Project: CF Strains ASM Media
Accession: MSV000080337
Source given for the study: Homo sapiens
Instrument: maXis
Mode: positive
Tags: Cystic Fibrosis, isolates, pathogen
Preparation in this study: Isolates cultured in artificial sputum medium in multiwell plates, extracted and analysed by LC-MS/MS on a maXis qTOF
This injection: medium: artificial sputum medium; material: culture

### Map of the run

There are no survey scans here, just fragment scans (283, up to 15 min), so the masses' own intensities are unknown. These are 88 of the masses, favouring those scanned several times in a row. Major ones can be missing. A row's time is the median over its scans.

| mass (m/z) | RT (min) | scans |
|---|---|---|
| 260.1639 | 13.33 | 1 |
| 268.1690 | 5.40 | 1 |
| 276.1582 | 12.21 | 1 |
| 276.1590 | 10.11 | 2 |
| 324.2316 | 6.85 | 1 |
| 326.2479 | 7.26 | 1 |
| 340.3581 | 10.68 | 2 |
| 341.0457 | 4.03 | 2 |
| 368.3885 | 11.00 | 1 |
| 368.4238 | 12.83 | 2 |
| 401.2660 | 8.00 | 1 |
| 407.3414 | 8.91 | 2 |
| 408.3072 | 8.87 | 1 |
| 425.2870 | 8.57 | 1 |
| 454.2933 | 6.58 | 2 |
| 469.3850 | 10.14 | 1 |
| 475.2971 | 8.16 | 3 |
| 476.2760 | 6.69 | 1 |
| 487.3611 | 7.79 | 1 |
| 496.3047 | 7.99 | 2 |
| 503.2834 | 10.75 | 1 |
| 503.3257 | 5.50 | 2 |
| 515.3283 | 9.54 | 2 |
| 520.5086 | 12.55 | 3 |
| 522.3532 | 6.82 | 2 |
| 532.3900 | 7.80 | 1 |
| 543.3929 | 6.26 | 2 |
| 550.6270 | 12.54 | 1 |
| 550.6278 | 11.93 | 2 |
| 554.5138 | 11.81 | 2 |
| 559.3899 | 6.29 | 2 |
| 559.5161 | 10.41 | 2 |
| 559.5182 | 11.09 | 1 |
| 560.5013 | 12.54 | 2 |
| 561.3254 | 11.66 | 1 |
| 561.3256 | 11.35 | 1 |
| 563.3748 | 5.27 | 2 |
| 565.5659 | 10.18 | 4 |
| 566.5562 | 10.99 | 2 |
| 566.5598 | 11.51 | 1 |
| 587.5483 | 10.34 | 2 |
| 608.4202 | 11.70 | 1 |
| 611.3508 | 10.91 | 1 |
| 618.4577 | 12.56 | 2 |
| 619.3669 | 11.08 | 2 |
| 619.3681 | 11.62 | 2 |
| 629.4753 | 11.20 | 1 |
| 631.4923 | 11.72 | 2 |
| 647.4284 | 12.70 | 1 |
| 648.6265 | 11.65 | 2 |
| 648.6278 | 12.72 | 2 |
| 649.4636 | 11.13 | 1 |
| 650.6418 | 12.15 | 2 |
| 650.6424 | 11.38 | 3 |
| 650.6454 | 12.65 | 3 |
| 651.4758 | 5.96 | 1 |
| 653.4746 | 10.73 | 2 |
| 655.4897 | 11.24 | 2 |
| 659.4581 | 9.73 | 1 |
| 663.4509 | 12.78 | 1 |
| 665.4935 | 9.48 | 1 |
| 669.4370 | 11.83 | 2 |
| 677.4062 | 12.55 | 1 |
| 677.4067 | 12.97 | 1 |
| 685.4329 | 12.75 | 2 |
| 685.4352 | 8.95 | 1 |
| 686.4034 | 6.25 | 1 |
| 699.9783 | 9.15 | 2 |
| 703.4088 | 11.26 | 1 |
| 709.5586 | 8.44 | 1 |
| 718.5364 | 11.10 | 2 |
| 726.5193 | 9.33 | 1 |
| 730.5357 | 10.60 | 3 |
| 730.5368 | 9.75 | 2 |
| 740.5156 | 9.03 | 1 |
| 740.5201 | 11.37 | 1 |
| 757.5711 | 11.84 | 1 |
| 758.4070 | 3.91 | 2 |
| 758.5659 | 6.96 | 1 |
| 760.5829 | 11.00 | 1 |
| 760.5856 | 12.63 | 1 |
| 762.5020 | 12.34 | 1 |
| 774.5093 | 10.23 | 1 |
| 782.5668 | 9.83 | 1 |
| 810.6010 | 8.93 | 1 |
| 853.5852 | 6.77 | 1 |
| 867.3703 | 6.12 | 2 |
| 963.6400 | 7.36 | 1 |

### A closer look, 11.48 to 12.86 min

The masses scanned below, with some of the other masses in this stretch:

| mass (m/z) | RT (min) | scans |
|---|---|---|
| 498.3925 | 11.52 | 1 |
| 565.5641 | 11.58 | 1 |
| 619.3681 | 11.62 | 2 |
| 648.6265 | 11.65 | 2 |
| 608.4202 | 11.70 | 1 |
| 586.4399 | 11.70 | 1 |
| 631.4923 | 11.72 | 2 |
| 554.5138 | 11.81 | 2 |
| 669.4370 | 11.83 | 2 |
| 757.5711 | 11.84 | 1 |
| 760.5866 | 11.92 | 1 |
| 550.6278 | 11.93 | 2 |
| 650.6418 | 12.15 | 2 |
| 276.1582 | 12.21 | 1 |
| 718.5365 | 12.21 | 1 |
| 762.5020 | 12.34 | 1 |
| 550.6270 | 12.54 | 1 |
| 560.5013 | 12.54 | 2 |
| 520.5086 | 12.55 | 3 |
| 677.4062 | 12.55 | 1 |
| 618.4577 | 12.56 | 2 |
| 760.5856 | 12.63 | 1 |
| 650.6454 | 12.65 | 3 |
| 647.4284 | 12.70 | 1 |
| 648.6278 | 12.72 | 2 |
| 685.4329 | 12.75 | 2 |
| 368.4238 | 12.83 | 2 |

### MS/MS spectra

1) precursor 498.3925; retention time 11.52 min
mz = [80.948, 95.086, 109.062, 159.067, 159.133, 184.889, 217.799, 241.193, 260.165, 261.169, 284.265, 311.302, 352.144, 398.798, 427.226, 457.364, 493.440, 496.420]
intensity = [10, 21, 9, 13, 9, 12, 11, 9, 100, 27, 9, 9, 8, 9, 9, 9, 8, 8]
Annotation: Tentative composition C32H52NO3+.
Assigned peaks: 95.086 C7H11+; 260.165 C16H22NO2+

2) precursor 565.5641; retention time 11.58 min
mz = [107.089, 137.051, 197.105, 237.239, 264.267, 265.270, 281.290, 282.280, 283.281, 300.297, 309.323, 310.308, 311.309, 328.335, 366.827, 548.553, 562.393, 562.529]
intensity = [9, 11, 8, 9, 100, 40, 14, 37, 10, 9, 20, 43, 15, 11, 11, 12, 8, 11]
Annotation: Tentative composition C36H73N2O2+. A better scan would help confirm this.

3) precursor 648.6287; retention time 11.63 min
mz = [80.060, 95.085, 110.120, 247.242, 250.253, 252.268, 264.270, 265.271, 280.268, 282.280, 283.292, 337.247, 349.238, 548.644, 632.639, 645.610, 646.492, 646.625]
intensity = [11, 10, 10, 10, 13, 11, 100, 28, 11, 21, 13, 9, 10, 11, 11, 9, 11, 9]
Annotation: [M+H]+ of Cer 18:1;O2/24:1, C42H81NO3 (rule-based lipid annotation).
Assigned peaks: 95.085 C7H11+; 247.242 C18H31+; 250.253 C17H32N+; 252.268 C17H34N+; 264.270 C18H34N+; 282.280 C18H36NO+

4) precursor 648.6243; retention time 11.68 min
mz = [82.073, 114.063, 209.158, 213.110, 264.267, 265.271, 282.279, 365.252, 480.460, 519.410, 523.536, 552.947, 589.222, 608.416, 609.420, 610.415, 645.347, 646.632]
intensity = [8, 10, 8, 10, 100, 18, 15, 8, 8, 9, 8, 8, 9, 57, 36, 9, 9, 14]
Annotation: Tentative composition C42H82NO3+. A better scan would help confirm this.

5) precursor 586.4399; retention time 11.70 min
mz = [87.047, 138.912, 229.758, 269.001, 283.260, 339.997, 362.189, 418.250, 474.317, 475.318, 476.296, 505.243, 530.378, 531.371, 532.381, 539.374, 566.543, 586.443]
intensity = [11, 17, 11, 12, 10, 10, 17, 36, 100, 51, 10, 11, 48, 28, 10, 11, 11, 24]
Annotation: Ion C36H61NO3P+, likely [M+H]+ of C36H60NO3P; structure open. Class: Benzene and substituted derivatives. A better scan would help confirm this.
Possible structures for C36H60NO3P [M+H]+ (probability): CCCCN(CCCC)P(=O)(Oc1ccc(C(C)(C)C)cc1C(C)(C)C)Oc1ccc(C(C)(C)C)cc1C(C)(C)C (in silico) 0.09; CC(C)(C)c1cc(C(C)(C)C)c(OP(N)(=O)Oc2c(C(C)(C)C)cc(C(C)(C)C)cc2C(C)(C)C)c(C(C)(C)C)c1 (in silico) 0.03; other 0.88
Assigned peaks: 362.189 C20H29NO3P+; 418.250 C24H37NO3P+; 474.317 C28H45NO3P+; 530.378 C32H53NO3P+ loss of C4H8; 586.443 precursor

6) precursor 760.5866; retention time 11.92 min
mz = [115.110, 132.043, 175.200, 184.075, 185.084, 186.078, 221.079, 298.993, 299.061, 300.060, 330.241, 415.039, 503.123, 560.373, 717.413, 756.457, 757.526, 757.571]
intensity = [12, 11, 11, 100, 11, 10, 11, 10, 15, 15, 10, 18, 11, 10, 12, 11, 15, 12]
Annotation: [M+H]+ of PC 34:1, C42H82NO8P (rule-based lipid annotation).
Assigned peaks: 184.075 C12H10NO+; 330.241 C21H32NO2+; 560.373 C29H55NO7P+

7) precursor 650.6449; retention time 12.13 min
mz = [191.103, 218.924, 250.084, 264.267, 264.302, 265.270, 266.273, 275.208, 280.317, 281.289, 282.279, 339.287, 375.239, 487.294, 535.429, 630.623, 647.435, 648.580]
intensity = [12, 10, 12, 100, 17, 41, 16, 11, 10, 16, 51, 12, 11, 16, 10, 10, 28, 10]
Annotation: Level 3: Cer 18:1;O2/24:0 | C42H83NO3 | [M+H]+.
Assigned peaks: 264.267 C18H34N+; 282.279 C18H36NO+; 339.287 C21H39O3+

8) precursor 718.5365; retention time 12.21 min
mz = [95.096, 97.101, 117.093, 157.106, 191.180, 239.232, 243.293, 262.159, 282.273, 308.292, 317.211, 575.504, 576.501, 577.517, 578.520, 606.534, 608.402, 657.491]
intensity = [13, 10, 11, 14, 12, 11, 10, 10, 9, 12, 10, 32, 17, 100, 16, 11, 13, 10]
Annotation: Lipid: PE 34:1 (C39H76NO8P, [M+H]+).
Assigned peaks: 97.101 C7H13+; 191.180 C14H23+; 308.292 C20H38NO+; 317.211 C20H29O3+; 575.504 C37H67O4+; 576.501 C36H66NO4+; 577.517 C37H69O4+; 657.491 C37H70O7P+ loss of C2H7NO

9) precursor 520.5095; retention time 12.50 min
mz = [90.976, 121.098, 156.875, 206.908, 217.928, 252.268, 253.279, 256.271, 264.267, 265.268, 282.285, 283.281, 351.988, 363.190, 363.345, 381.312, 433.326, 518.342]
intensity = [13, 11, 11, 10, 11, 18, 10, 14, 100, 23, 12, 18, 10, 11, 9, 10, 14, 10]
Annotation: The fragments point to ceramide: Cer 18:1;O2/16:0, C34H67NO3, [M+H-H2O]+.
Assigned peaks: 252.268 C17H34N+; 264.267 C18H34N+

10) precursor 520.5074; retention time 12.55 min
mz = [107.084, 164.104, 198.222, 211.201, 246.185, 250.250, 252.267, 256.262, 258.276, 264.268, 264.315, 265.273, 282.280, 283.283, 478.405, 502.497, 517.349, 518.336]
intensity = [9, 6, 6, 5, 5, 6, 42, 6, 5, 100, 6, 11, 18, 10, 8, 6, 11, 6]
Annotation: The fragments point to ceramide: Cer 18:1;O2/16:0, C34H67NO3, [M+H-H2O]+.
Assigned peaks: 198.222 C13H28N+; 252.267 C17H34N+; 256.262 C16H34NO+; 264.268 C18H34N+; 282.280 C18H36NO+; 502.497 C34H64NO+ loss of H2O

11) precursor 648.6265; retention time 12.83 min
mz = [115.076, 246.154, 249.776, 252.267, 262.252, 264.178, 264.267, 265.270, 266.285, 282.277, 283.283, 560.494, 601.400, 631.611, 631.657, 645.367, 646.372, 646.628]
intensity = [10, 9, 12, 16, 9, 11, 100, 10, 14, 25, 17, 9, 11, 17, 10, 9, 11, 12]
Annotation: Lipid: Cer 18:1;O2/24:1 (C42H81NO3, [M+H]+). Double-bond positions are not determined.
Assigned peaks: 115.076 C6H11O2+; 252.267 C17H34N+; 262.252 C18H32N+; 264.267 C18H34N+; 266.285 C18H36N+; 282.277 C18H36NO+

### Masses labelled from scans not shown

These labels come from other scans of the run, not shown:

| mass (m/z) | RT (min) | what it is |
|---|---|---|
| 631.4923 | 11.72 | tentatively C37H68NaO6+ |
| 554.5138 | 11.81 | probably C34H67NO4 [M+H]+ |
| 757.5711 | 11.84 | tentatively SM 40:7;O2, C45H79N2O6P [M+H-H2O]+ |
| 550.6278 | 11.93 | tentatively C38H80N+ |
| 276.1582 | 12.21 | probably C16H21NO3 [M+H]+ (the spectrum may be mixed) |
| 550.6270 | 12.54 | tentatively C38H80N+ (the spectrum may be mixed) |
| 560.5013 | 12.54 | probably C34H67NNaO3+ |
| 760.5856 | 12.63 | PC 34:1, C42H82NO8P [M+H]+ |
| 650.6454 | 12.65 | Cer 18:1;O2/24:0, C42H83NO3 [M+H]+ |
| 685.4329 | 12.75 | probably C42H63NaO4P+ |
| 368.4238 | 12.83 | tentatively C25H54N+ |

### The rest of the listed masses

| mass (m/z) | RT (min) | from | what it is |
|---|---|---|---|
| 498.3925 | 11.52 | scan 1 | tentatively C32H52NO3+ |
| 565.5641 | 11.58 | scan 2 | tentatively C36H73N2O2+ |
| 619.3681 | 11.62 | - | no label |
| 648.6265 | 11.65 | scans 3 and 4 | Cer 18:1;O2/24:1, C42H81NO3 [M+H]+ |
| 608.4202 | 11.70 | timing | probably [M+Na]+ of the molecule that gives 586.4399 (C36H60NO3P) |
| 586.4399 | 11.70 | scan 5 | probably C36H60NO3P [M+H]+ |
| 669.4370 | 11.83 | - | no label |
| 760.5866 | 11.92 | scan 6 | PC 34:1, C42H82NO8P [M+H]+ |
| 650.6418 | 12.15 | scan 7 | Cer 18:1;O2/24:0, C42H83NO3 [M+H]+ |
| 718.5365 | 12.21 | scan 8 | PE 34:1, C39H76NO8P [M+H]+ |
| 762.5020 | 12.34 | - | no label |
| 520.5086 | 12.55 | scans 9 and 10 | Cer 18:1;O2/16:0, C34H67NO3 [M+H-H2O]+ |
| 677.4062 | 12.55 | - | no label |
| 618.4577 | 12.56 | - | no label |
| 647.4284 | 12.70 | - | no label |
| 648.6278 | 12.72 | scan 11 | Cer 18:1;O2/24:1, C42H81NO3 [M+H]+ |

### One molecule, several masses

- At 11.70 min, 2 masses probably come from one molecule, C36H60NO3P: 586.4399 [M+H]+ and 608.4202 [M+Na]+.